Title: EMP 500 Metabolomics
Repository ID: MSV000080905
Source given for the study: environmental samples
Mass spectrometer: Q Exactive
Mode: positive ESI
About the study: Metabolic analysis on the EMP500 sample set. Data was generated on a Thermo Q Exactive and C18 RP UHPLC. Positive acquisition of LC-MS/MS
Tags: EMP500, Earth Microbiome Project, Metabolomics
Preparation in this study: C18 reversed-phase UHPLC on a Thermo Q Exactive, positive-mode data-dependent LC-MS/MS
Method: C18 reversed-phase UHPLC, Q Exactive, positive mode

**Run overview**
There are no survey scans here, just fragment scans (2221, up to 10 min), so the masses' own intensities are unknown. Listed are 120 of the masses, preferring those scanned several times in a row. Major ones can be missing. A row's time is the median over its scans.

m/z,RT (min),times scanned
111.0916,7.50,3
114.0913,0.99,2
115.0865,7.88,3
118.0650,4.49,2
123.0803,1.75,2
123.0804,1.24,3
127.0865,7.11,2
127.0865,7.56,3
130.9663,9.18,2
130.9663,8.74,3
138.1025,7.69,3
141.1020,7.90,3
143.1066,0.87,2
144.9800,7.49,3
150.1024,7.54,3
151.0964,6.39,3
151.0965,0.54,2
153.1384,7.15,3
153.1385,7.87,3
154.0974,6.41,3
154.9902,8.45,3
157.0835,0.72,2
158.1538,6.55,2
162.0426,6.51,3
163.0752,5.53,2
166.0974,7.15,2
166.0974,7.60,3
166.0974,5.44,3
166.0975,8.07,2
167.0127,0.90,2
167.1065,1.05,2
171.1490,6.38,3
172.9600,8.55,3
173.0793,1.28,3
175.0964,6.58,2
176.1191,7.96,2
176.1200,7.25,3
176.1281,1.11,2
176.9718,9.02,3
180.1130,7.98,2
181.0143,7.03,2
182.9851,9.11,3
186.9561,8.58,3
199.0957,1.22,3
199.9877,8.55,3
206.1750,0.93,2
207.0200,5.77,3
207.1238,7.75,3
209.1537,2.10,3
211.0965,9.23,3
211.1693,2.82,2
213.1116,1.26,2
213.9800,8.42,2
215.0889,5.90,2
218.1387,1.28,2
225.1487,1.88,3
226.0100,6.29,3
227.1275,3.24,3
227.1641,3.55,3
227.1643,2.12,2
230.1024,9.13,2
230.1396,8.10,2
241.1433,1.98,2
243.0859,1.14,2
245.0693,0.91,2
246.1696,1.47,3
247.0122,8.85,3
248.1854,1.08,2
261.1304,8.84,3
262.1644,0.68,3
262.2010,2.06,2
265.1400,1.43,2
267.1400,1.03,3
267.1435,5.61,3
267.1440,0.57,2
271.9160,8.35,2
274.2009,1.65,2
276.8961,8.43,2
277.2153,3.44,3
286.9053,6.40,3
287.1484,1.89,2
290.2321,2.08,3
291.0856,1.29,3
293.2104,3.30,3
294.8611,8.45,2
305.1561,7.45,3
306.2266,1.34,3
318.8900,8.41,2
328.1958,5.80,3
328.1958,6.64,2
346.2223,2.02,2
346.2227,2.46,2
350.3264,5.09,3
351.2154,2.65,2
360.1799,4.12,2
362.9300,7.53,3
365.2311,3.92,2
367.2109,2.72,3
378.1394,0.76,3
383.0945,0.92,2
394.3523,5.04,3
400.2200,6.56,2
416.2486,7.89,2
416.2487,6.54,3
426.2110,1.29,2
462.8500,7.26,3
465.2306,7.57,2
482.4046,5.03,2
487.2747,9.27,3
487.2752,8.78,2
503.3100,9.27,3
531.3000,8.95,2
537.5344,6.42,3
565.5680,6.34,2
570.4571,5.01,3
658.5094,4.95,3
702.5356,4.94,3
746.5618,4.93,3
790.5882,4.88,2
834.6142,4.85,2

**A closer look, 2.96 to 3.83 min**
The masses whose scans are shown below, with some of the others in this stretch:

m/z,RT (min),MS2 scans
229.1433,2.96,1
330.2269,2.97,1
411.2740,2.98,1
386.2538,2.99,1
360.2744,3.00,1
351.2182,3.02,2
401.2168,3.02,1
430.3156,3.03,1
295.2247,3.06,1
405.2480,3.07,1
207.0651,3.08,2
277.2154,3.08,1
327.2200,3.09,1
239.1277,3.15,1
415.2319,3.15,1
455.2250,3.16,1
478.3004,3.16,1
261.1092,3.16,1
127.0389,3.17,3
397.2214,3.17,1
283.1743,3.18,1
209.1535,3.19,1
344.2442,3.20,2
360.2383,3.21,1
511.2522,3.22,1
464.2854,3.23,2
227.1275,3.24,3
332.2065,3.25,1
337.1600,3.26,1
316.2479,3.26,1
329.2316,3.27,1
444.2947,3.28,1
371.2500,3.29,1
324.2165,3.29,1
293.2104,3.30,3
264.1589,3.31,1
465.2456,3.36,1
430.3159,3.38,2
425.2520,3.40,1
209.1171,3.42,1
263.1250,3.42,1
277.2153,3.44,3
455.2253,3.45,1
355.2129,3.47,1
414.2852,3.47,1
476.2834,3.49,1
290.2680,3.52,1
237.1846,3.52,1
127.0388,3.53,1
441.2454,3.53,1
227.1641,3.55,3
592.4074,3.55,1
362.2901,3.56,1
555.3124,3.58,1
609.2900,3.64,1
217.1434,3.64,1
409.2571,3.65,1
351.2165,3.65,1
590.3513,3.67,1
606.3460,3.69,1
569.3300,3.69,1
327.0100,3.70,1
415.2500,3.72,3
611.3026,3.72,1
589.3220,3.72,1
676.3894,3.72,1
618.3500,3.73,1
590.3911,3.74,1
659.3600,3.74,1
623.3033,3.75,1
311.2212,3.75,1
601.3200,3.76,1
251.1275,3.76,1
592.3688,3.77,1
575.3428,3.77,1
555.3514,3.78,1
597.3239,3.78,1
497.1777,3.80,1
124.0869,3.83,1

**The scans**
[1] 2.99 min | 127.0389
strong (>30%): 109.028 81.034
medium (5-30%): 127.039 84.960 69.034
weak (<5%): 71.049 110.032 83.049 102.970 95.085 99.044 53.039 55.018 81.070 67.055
Composition C6H7O3+; not identified further.
Assigned peaks:
- m/z 69.034 C4H5O+ loss of C2H2O2
- m/z 71.049 C4H7O+ loss of C2O2
- m/z 81.034 C5H5O+ loss of CH2O2
- m/z 109.028 C6H5O2+ loss of H2O
- m/z 127.039 C6H7O3+ precursor

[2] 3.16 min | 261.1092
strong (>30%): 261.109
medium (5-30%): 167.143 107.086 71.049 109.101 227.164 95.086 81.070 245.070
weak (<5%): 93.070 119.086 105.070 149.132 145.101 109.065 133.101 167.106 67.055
Best ion formula, uncertain: C13H18NaO4+. This scan alone may not settle the call.
Assigned peaks:
- m/z 67.055 C5H7+
- m/z 71.049 C4H7O+
- m/z 81.070 C6H9+
- m/z 93.070 C7H9+
- m/z 95.086 C7H11+
- m/z 105.070 C8H9+
- m/z 107.086 C8H11+
- m/z 109.065 C7H9O+
- m/z 109.101 C8H13+
- m/z 119.086 C9H11+
- m/z 133.101 C10H13+
- m/z 145.101 C11H13+
- m/z 149.132 C11H17+
- m/z 167.106 C10H15O2+ loss of C3H3NaO2
- m/z 261.109 C13H18NaO4+ precursor

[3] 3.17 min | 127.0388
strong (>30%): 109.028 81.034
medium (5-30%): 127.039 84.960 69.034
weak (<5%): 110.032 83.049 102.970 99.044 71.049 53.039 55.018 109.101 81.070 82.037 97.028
Composition C6H7O3+; not identified further. Possibly formed in the source.
Assigned peaks:
- m/z 69.034 C4H5O+ loss of C2H2O2
- m/z 81.034 C5H5O+ loss of CH2O2
- m/z 109.028 C6H5O2+ loss of H2O
- m/z 127.039 C6H7O3+ precursor

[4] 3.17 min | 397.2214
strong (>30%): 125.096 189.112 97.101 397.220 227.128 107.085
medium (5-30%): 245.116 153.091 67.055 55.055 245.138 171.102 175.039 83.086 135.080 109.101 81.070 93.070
Likely formula C21H32O7 ([M+H]+, ion C21H33O7+). Another ion of the same compound would help confirm this.
Assigned peaks:
- m/z 55.055 C4H7+
- m/z 67.055 C5H7+
- m/z 81.070 C6H9+
- m/z 83.086 C6H11+
- m/z 93.070 C7H9+
- m/z 97.101 C7H13+
- m/z 107.085 C8H11+
- m/z 109.101 C8H13+
- m/z 125.096 C8H13O+
- m/z 135.080 C9H11O+
- m/z 153.091 C9H13O2+
- m/z 171.102 C9H15O3+
- m/z 175.039 C10H7O3+
- m/z 189.112 C9H17O4+
- m/z 227.128 C12H19O4+
- m/z 245.138 C12H21O5+
- m/z 397.220 C21H33O7+ precursor

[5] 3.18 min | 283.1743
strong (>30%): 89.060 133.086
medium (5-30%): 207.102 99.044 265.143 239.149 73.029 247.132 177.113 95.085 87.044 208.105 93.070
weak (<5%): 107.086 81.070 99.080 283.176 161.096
Tentatively Hexaethylene glycol, OCCOCCOCCOCCOCCOCCO or a related isomer (C12H26O7, [M+H]+).
Structure candidates for C12H26O7 [M+H]+, most likely first:
- 0.17 Hexaethylene glycol, OCCOCCOCCOCCOCCOCCO
- 0.83 something else
Assigned peaks:
- m/z 73.029 C3H5O2+
- m/z 81.070 C6H9+
- m/z 87.044 C4H7O2+
- m/z 89.060 C4H9O2+
- m/z 93.070 C7H9+
- m/z 95.085 C7H11+
- m/z 99.044 C5H7O2+
- m/z 99.080 C6H11O+
- m/z 107.086 C8H11+
- m/z 133.086 C6H13O3+
- m/z 177.113 C8H17O4+
- m/z 239.149 C10H23O6+ loss of C2H4O
- m/z 283.176 C12H27O7+ precursor

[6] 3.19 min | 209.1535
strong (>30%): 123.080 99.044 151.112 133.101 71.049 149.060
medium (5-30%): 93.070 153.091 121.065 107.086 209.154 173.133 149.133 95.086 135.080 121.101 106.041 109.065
Likely formula C13H20O2 ([M+H]+, ion C13H21O2+).
Structure candidates for C13H20O2 [M+H]+, most likely first:
- 0.11 CC(=O)C=CC12OC1(C)CCCC2(C)C
- 0.09 3,5,5-trimethyl-4-(3-oxobutyl)cyclohex-2-en-1-one, CC(=O)CCC1C(C)=CC(=O)CC1(C)C
- 0.80 something else
Assigned peaks:
- m/z 71.049 C4H7O+
- m/z 93.070 C7H9+
- m/z 95.086 C7H11+
- m/z 99.044 C5H7O2+
- m/z 106.041 C7H6O+•
- m/z 107.086 C8H11+
- m/z 109.065 C7H9O+
- m/z 121.065 C8H9O+ loss of C5H12O
- m/z 121.101 C9H13+ loss of C4H8O2
- m/z 123.080 C8H11O+ loss of C5H10O
- m/z 133.101 C10H13+ loss of C3H8O2
- m/z 135.080 C9H11O+ loss of C4H10O
- m/z 149.133 C11H17+ loss of C2H4O2
- m/z 151.112 C10H15O+ loss of C3H6O
- m/z 153.091 C9H13O2+ loss of C4H8
- m/z 173.133 C13H17+ loss of 2 H2O
- m/z 209.154 C13H21O2+ precursor

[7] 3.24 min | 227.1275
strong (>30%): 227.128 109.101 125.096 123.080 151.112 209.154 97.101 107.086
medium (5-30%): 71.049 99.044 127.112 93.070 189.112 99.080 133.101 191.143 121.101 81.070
Composition C12H19O4+; not identified further.
Assigned peaks:
- m/z 71.049 C4H7O+
- m/z 81.070 C6H9+
- m/z 93.070 C7H9+
- m/z 97.101 C7H13+
- m/z 99.044 C5H7O2+
- m/z 99.080 C6H11O+
- m/z 107.086 C8H11+
- m/z 109.101 C8H13+
- m/z 121.101 C9H13+
- m/z 123.080 C8H11O+
- m/z 125.096 C8H13O+
- m/z 127.112 C8H15O+
- m/z 133.101 C10H13+ loss of C2H6O4
- m/z 151.112 C10H15O+ loss of C2H4O3
- m/z 189.112 C9H17O4+ loss of C3H2
- m/z 227.128 C12H19O4+ precursor

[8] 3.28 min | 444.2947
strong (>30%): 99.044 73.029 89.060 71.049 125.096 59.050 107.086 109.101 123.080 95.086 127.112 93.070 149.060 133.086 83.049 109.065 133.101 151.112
Likely formula C23H38O7 ([M+NH4]+, ion C23H42NO7+).
Assigned peaks:
- m/z 59.050 C3H7O+
- m/z 71.049 C4H7O+
- m/z 73.029 C3H5O2+
- m/z 83.049 C5H7O+
- m/z 89.060 C4H9O2+
- m/z 93.070 C7H9+
- m/z 95.086 C7H11+
- m/z 99.044 C5H7O2+
- m/z 107.086 C8H11+
- m/z 109.065 C7H9O+
- m/z 109.101 C8H13+
- m/z 123.080 C8H11O+
- m/z 125.096 C8H13O+
- m/z 127.112 C8H15O+
- m/z 133.086 C6H13O3+
- m/z 133.101 C10H13+
- m/z 149.060 C9H9O2+
- m/z 151.112 C10H15O+

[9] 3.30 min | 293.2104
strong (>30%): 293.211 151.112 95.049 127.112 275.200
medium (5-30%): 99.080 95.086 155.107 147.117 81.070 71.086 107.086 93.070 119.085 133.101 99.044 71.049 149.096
Composition C18H29O3+; not identified further.
Assigned peaks:
- m/z 71.049 C4H7O+
- m/z 71.086 C5H11+
- m/z 81.070 C6H9+
- m/z 93.070 C7H9+
- m/z 95.049 C6H7O+
- m/z 95.086 C7H11+
- m/z 99.044 C5H7O2+
- m/z 99.080 C6H11O+
- m/z 107.086 C8H11+
- m/z 119.085 C9H11+
- m/z 127.112 C8H15O+
- m/z 133.101 C10H13+
- m/z 147.117 C11H15+
- m/z 149.096 C10H13O+
- m/z 151.112 C10H15O+
- m/z 155.107 C9H15O2+
- m/z 275.200 C18H27O2+ loss of H2O
- m/z 293.211 C18H29O3+ precursor

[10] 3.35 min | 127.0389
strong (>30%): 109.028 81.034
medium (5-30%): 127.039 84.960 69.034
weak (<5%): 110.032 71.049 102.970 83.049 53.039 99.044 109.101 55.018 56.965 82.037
Composition C6H7O3+; not identified further.
Assigned peaks:
- m/z 69.034 C4H5O+ loss of C2H2O2
- m/z 81.034 C5H5O+ loss of CH2O2
- m/z 109.028 C6H5O2+ loss of H2O
- m/z 127.039 C6H7O3+ precursor

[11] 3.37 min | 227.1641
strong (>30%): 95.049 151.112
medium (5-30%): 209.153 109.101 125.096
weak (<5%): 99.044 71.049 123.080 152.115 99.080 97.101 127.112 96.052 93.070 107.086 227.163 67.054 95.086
Composition C13H23O3+; not identified further.
Assigned peaks:
- m/z 95.049 C6H7O+
- m/z 99.044 C5H7O2+
- m/z 109.101 C8H13+
- m/z 125.096 C8H13O+
- m/z 151.112 C10H15O+ loss of C3H8O2
- m/z 209.153 C13H21O2+ loss of H2O
- m/z 227.163 C13H23O3+ precursor

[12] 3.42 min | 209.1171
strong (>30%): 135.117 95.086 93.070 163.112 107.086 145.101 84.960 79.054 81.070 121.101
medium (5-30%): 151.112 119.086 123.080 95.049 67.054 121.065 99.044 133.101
Composition C12H17O3+; not identified further.
Assigned peaks:
- m/z 67.054 C5H7+
- m/z 79.054 C6H7+
- m/z 81.070 C6H9+
- m/z 93.070 C7H9+
- m/z 95.049 C6H7O+
- m/z 95.086 C7H11+
- m/z 99.044 C5H7O2+
- m/z 107.086 C8H11+
- m/z 119.086 C9H11+ loss of C3H6O3
- m/z 121.065 C8H9O+ loss of C4H8O2
- m/z 121.101 C9H13+ loss of C3H4O3
- m/z 123.080 C8H11O+ loss of C4H6O2
- m/z 133.101 C10H13+ loss of C2H4O3
- m/z 135.117 C10H15+ loss of C2H2O3
- m/z 145.101 C11H13+ loss of CH2O2 + H2O
- m/z 151.112 C10H15O+ loss of C2H2O2
- m/z 163.112 C11H15O+ loss of CH2O2

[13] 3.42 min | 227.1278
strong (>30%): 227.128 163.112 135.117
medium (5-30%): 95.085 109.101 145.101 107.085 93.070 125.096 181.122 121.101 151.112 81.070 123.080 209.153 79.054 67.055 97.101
Composition C12H19O4+; not identified further.
Assigned peaks:
- m/z 67.055 C5H7+
- m/z 79.054 C6H7+
- m/z 81.070 C6H9+
- m/z 93.070 C7H9+
- m/z 95.085 C7H11+
- m/z 97.101 C7H13+
- m/z 107.085 C8H11+
- m/z 109.101 C8H13+
- m/z 121.101 C9H13+
- m/z 123.080 C8H11O+
- m/z 125.096 C8H13O+
- m/z 135.117 C10H15+ loss of C2H4O4
- m/z 145.101 C11H13+
- m/z 151.112 C10H15O+ loss of C2H4O3
- m/z 163.112 C11H15O+ loss of CH2O2 + H2O
- m/z 181.122 C11H17O2+ loss of CH2O2
- m/z 227.128 C12H19O4+ precursor

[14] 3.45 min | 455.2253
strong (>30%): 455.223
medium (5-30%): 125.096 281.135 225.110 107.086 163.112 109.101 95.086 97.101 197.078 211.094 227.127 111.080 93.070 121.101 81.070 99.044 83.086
Likely formula C21H36O9 ([M+Na]+, ion C21H36NaO9+).
Assigned peaks:
- m/z 81.070 C6H9+
- m/z 83.086 C6H11+
- m/z 93.070 C7H9+
- m/z 95.086 C7H11+
- m/z 97.101 C7H13+
- m/z 99.044 C5H7O2+
- m/z 107.086 C8H11+
- m/z 109.101 C8H13+
- m/z 111.080 C7H11O+
- m/z 121.101 C9H13+
- m/z 125.096 C8H13O+
- m/z 163.112 C11H15O+
- m/z 197.078 C8H14NaO4+
- m/z 211.094 C9H16NaO4+
- m/z 225.110 C10H18NaO4+
- m/z 227.127 C12H19O4+
- m/z 281.135 C13H22NaO5+
- m/z 455.223 C21H36NaO9+ precursor

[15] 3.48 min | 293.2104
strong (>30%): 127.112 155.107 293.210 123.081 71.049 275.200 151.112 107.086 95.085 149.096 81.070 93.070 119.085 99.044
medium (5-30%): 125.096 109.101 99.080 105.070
Composition C18H29O3+; not identified further.
Assigned peaks:
- m/z 71.049 C4H7O+
- m/z 81.070 C6H9+
- m/z 93.070 C7H9+
- m/z 95.085 C7H11+
- m/z 99.044 C5H7O2+
- m/z 99.080 C6H11O+
- m/z 105.070 C8H9+
- m/z 107.086 C8H11+
- m/z 109.101 C8H13+
- m/z 119.085 C9H11+
- m/z 123.081 C8H11O+
- m/z 125.096 C8H13O+
- m/z 127.112 C8H15O+
- m/z 149.096 C10H13O+
- m/z 151.112 C10H15O+
- m/z 155.107 C9H15O2+
- m/z 275.200 C18H27O2+ loss of H2O
- m/z 293.210 C18H29O3+ precursor

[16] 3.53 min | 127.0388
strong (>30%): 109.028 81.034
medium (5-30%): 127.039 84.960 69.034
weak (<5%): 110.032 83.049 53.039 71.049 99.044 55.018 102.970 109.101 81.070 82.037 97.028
Composition C6H7O3+; not identified further.
Assigned peaks:
- m/z 69.034 C4H5O+ loss of C2H2O2
- m/z 81.034 C5H5O+ loss of CH2O2
- m/z 109.028 C6H5O2+ loss of H2O
- m/z 127.039 C6H7O3+ precursor

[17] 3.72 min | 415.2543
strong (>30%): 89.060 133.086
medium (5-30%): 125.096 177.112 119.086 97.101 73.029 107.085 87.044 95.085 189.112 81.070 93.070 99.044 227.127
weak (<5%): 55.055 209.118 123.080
[M+H]+ of C18H38O10; probably Nonaethylene glycol, OCCOCCOCCOCCOCCOCCOCCOCCOCCO or a near isomer.
Structure candidates for C18H38O10 [M+H]+, most likely first:
- 0.47 Nonaethylene glycol, OCCOCCOCCOCCOCCOCCOCCOCCOCCO
- 0.53 something else
Assigned peaks:
- m/z 55.055 C4H7+
- m/z 73.029 C3H5O2+
- m/z 81.070 C6H9+
- m/z 87.044 C4H7O2+
- m/z 89.060 C4H9O2+
- m/z 93.070 C7H9+
- m/z 95.085 C7H11+
- m/z 97.101 C7H13+
- m/z 99.044 C5H7O2+
- m/z 107.085 C8H11+
- m/z 119.086 C9H11+
- m/z 125.096 C8H13O+
- m/z 133.086 C6H13O3+
- m/z 177.112 C8H17O4+
- m/z 189.112 C9H17O4+
- m/z 227.127 C12H19O4+

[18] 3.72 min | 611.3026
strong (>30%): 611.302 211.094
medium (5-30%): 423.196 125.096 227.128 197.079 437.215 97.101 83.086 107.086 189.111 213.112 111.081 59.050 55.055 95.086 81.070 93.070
Best ion formula, uncertain: C29H48NaO12+.
Assigned peaks:
- m/z 55.055 C4H7+
- m/z 59.050 C3H7O+
- m/z 81.070 C6H9+
- m/z 83.086 C6H11+
- m/z 93.070 C7H9+
- m/z 95.086 C7H11+
- m/z 97.101 C7H13+
- m/z 107.086 C8H11+
- m/z 111.081 C7H11O+
- m/z 125.096 C8H13O+
- m/z 189.111 C9H17O4+
- m/z 197.079 C8H14NaO4+
- m/z 211.094 C9H16NaO4+
- m/z 213.112 C11H17O4+
- m/z 227.128 C12H19O4+
- m/z 611.302 C29H48NaO12+ precursor

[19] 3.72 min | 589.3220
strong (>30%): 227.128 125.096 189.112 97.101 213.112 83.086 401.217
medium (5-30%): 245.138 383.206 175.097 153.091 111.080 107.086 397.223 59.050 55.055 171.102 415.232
Best ion formula, uncertain: C29H49O12+.
Assigned peaks:
- m/z 55.055 C4H7+
- m/z 59.050 C3H7O+
- m/z 83.086 C6H11+
- m/z 97.101 C7H13+
- m/z 107.086 C8H11+
- m/z 111.080 C7H11O+
- m/z 125.096 C8H13O+
- m/z 153.091 C9H13O2+
- m/z 171.102 C9H15O3+
- m/z 175.097 C8H15O4+
- m/z 189.112 C9H17O4+
- m/z 213.112 C11H17O4+
- m/z 227.128 C12H19O4+
- m/z 245.138 C12H21O5+
- m/z 383.206 C20H31O7+
- m/z 397.223 C21H33O7+
- m/z 401.217 C20H33O8+
- m/z 415.232 C21H35O8+

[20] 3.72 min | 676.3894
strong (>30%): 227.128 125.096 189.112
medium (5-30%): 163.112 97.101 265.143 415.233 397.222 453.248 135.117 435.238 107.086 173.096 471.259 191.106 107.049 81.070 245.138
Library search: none. Tentative formulas, best first: C33H58NO13+, score 0.30. Low-mass fragments fit 135.117 C10H15+, 107.086 C8H11+, 97.101 C7H13+, 81.070 C6H9+.

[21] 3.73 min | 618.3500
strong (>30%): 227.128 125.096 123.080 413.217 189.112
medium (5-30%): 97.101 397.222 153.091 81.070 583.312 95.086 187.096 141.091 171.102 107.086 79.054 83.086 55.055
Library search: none. Tentative formulas, best first: C30H52NO12+, score 0.12. Losses from the precursor: H2O + NH3 to 583.312. Low-mass fragments fit 107.086 C8H11+, 97.101 C7H13+, 95.086 C7H11+, 83.086 C6H11+, 81.070 C6H9+, 79.054 C6H7+, 55.055 C4H7+.

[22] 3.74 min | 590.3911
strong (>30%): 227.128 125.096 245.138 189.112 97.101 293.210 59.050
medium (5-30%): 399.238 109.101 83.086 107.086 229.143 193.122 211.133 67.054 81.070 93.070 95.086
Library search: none. Tentative formulas, best first: C30H56NO10+, score 0.37. Low-mass fragments fit 109.101 C8H13+, 107.086 C8H11+, 97.101 C7H13+, 95.086 C7H11+, 93.070 C7H9+, 83.086 C6H11+, 81.070 C6H9+, 67.054 C5H7+, 59.050 C3H7O+.

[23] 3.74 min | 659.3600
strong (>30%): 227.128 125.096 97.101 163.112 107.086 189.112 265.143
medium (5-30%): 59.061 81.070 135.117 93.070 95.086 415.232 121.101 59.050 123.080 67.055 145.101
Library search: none. Tentative formulas, best first: C40H51O8+, score 0.08. Low-mass fragments fit 145.101 C11H13+, 135.117 C10H15+, 121.101 C9H13+, 107.086 C8H11+, 97.101 C7H13+, 95.086 C7H11+, 93.070 C7H9+, 81.070 C6H9+, 67.055 C5H7+, 59.061 C2H7N2+, 59.050 C3H7O+.

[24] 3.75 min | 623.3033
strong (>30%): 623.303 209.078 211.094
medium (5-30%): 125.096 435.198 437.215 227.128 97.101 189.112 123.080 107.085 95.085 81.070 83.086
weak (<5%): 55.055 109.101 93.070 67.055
Best ion formula, uncertain: C30H48NaO12+.
Assigned peaks:
- m/z 55.055 C4H7+
- m/z 67.055 C5H7+
- m/z 81.070 C6H9+
- m/z 83.086 C6H11+
- m/z 93.070 C7H9+
- m/z 95.085 C7H11+
- m/z 97.101 C7H13+
- m/z 107.085 C8H11+
- m/z 109.101 C8H13+
- m/z 123.080 C8H11O+
- m/z 125.096 C8H13O+
- m/z 189.112 C9H17O4+
- m/z 209.078 C9H14NaO4+
- m/z 211.094 C9H16NaO4+
- m/z 227.128 C12H19O4+
- m/z 435.198 C21H32NaO8+
- m/z 623.303 C30H48NaO12+ precursor

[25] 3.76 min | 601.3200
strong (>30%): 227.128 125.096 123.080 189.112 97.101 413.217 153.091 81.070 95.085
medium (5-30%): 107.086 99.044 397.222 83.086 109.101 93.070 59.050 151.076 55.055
Likely formula C30H48O12 ([M+H]+, ion C30H49O12+). This scan alone may not settle the call.
Assigned peaks:
- m/z 55.055 C4H7+
- m/z 59.050 C3H7O+
- m/z 81.070 C6H9+
- m/z 83.086 C6H11+
- m/z 93.070 C7H9+
- m/z 95.085 C7H11+
- m/z 97.101 C7H13+
- m/z 99.044 C5H7O2+
- m/z 107.086 C8H11+
- m/z 109.101 C8H13+
- m/z 123.080 C8H11O+
- m/z 125.096 C8H13O+
- m/z 151.076 C9H11O2+
- m/z 153.091 C9H13O2+
- m/z 189.112 C9H17O4+
- m/z 227.128 C12H19O4+
- m/z 397.222 C21H33O7+
- m/z 413.217 C21H33O8+

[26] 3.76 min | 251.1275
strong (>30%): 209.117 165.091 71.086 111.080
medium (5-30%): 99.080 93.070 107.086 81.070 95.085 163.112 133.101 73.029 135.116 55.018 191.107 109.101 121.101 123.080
Likely formula C14H18O4 ([M+H]+, ion C14H19O4+).
Assigned peaks:
- m/z 55.018 C3H3O+
- m/z 71.086 C5H11+
- m/z 73.029 C3H5O2+
- m/z 81.070 C6H9+
- m/z 93.070 C7H9+
- m/z 95.085 C7H11+
- m/z 99.080 C6H11O+
- m/z 107.086 C8H11+
- m/z 109.101 C8H13+
- m/z 111.080 C7H11O+
- m/z 121.101 C9H13+
- m/z 123.080 C8H11O+
- m/z 133.101 C10H13+
- m/z 135.116 C10H15+
- m/z 163.112 C11H15O+ loss of C3H4O3
- m/z 165.091 C10H13O2+ loss of C4H6O2
- m/z 191.107 C12H15O2+ loss of C2H4O2
- m/z 209.117 C12H17O3+ loss of C2H2O

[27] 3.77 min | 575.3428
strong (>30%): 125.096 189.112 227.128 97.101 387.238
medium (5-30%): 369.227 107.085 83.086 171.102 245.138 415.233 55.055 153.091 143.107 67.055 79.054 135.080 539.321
Best ion formula, uncertain: C29H51O11+.
Assigned peaks:
- m/z 55.055 C4H7+
- m/z 67.055 C5H7+
- m/z 79.054 C6H7+
- m/z 83.086 C6H11+
- m/z 97.101 C7H13+
- m/z 107.085 C8H11+
- m/z 125.096 C8H13O+
- m/z 135.080 C9H11O+
- m/z 143.107 C8H15O2+
- m/z 153.091 C9H13O2+
- m/z 171.102 C9H15O3+
- m/z 189.112 C9H17O4+
- m/z 227.128 C12H19O4+
- m/z 245.138 C12H21O5+
- m/z 369.227 C20H33O6+
- m/z 387.238 C20H35O7+
- m/z 415.233 C21H35O8+
- m/z 539.321 C29H47O9+ loss of 2 H2O

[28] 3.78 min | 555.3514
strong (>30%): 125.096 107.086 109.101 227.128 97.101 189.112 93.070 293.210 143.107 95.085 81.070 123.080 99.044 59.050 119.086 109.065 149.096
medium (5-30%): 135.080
Best ion formula, uncertain: C30H51O9+. This scan alone may not settle the call.
Assigned peaks:
- m/z 59.050 C3H7O+
- m/z 81.070 C6H9+
- m/z 93.070 C7H9+
- m/z 95.085 C7H11+
- m/z 97.101 C7H13+
- m/z 99.044 C5H7O2+
- m/z 107.086 C8H11+
- m/z 109.065 C7H9O+
- m/z 109.101 C8H13+
- m/z 119.086 C9H11+
- m/z 123.080 C8H11O+
- m/z 125.096 C8H13O+
- m/z 135.080 C9H11O+
- m/z 143.107 C8H15O2+
- m/z 149.096 C10H13O+
- m/z 189.112 C9H17O4+
- m/z 227.128 C12H19O4+
- m/z 293.210 C18H29O3+

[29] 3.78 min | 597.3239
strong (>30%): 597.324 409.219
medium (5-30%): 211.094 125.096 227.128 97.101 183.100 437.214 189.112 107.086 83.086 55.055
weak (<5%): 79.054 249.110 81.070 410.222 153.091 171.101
Best ion formula, uncertain: C29H50NaO11+.
Assigned peaks:
- m/z 55.055 C4H7+
- m/z 79.054 C6H7+
- m/z 81.070 C6H9+
- m/z 83.086 C6H11+
- m/z 97.101 C7H13+
- m/z 107.086 C8H11+
- m/z 125.096 C8H13O+
- m/z 153.091 C9H13O2+
- m/z 171.101 C9H15O3+
- m/z 183.100 C8H16NaO3+
- m/z 189.112 C9H17O4+
- m/z 211.094 C9H16NaO4+
- m/z 227.128 C12H19O4+
- m/z 249.110 C12H18NaO4+
- m/z 409.219 C20H34NaO7+
- m/z 437.214 C21H34NaO8+
- m/z 597.324 C29H50NaO11+ precursor

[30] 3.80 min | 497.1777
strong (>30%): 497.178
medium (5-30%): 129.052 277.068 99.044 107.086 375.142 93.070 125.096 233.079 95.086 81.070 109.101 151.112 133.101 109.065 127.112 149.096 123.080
Likely formula C25H30O9 ([M+Na]+, ion C25H30NaO9+).
Assigned peaks:
- m/z 81.070 C6H9+
- m/z 93.070 C7H9+
- m/z 95.086 C7H11+
- m/z 99.044 C5H7O2+
- m/z 107.086 C8H11+
- m/z 109.065 C7H9O+
- m/z 109.101 C8H13+
- m/z 123.080 C8H11O+
- m/z 125.096 C8H13O+
- m/z 127.112 C8H15O+
- m/z 129.052 C4H10NaO3+
- m/z 133.101 C10H13+
- m/z 149.096 C10H13O+
- m/z 151.112 C10H15O+
- m/z 233.079 C11H14NaO4+
- m/z 277.068 C12H14NaO6+
- m/z 497.178 C25H30NaO9+ precursor

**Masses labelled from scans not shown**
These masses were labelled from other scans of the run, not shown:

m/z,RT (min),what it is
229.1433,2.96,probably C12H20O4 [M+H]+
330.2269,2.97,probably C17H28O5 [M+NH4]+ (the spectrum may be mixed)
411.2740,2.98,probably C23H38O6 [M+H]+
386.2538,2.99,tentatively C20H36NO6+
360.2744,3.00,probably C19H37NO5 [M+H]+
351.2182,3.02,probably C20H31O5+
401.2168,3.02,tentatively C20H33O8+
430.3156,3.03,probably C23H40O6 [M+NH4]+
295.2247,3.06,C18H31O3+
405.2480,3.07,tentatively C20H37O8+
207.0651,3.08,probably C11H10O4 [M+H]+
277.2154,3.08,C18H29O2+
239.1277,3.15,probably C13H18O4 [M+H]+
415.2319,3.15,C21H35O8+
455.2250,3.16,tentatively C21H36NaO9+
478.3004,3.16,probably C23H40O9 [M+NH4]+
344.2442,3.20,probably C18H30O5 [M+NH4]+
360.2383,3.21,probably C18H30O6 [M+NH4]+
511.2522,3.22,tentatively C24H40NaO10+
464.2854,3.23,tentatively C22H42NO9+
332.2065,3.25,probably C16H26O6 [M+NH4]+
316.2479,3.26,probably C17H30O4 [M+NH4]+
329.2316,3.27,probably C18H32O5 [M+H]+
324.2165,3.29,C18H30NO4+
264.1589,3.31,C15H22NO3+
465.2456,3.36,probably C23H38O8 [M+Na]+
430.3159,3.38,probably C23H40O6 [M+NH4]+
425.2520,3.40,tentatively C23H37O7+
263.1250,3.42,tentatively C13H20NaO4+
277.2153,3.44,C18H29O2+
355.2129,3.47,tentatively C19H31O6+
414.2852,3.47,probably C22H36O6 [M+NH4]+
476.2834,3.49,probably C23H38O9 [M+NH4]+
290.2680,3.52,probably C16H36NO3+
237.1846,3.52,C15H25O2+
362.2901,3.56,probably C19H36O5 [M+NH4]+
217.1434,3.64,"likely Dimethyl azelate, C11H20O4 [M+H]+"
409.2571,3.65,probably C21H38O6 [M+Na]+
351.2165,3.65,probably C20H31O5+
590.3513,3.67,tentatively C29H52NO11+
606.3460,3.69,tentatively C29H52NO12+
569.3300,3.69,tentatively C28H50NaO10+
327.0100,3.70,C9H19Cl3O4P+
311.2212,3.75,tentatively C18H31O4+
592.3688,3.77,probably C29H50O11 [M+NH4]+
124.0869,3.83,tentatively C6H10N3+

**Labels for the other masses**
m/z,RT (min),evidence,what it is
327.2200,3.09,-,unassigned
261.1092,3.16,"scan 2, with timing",probably [M+Na]+ of the molecule that gives 239.1277 (C13H18O4)
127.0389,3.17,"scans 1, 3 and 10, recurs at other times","C6H7O3+ (perhaps background, or a peak's tail)"
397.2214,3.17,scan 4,probably C21H32O7 [M+H]+
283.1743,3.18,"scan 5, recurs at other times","tentatively Hexaethylene glycol or an isomer, C12H26O7 [M+H]+, usually a lab contaminant (perhaps background, or a peak's tail)"
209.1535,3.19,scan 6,probably C13H20O2 [M+H]+
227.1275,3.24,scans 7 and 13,C12H19O4+
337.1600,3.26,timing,probably [M+Na]+ of the molecule that gives 332.2065 (C16H26O6)
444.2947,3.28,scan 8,probably C23H38O7 [M+NH4]+
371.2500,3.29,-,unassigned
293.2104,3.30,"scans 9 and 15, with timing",probably [M+H-2H2O]+ of the molecule that gives 329.2316 (C18H32O5)
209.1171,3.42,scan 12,C12H17O3+
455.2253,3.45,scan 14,probably C21H36O9 [M+Na]+
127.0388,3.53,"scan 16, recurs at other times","C6H7O3+ (perhaps background, or a peak's tail)"
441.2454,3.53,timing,probably [M+H-H2O]+ of the molecule that gives 476.2834 (C23H38O9)
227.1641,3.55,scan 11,C13H23O3+
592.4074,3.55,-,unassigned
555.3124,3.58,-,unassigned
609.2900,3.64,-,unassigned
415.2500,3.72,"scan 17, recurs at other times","likely Nonaethylene glycol or an isomer, C18H38O10 [M+H]+, usually a lab contaminant (perhaps background, or a peak's tail)"
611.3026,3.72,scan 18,tentatively C29H48NaO12+
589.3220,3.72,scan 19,tentatively C29H49O12+
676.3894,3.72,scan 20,unassigned
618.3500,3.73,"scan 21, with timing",probably [M+NH4]+ of the molecule that gives 601.3200 (C30H48O12)
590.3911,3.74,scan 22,unassigned
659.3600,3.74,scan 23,unassigned
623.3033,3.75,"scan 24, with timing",probably [M+Na]+ of the molecule that gives 601.3200 (C30H48O12)
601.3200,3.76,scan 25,probably C30H48O12 [M+H]+
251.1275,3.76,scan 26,probably C14H18O4 [M+H]+
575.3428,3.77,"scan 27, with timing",probably [M+H]+ of the molecule that gives 592.3688 (C29H50O11)
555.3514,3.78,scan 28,tentatively C30H51O9+
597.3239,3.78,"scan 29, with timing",probably [M+Na]+ of the molecule that gives 592.3688 (C29H50O11)
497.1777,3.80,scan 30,probably C25H30O9 [M+Na]+

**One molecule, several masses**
- At 3.15 min, 2 masses probably come from one molecule, C13H18O4: 239.1277 [M+H]+ and 261.1092 [M+Na]+.
- At 3.25 min, 2 masses probably come from one molecule, C16H26O6: 332.2065 [M+NH4]+ and 337.1600 [M+Na]+.
- At 3.27 min, 2 masses probably come from one molecule, C18H32O5: 329.2316 [M+H]+ and 293.2104 [M+H-2H2O]+.
- At 3.49 min, 2 masses probably come from one molecule, C23H38O9: 476.2834 [M+NH4]+ and 441.2454 [M+H-H2O]+.
- At 3.76 min, 3 masses probably come from one molecule, C30H48O12: 601.3200 [M+H]+, 623.3033 [M+Na]+ and 618.3500 [M+NH4]+.
- At 3.77 min, 3 masses probably come from one molecule, C29H50O11: 592.3688 [M+NH4]+, 575.3428 [M+H]+ and 597.3239 [M+Na]+.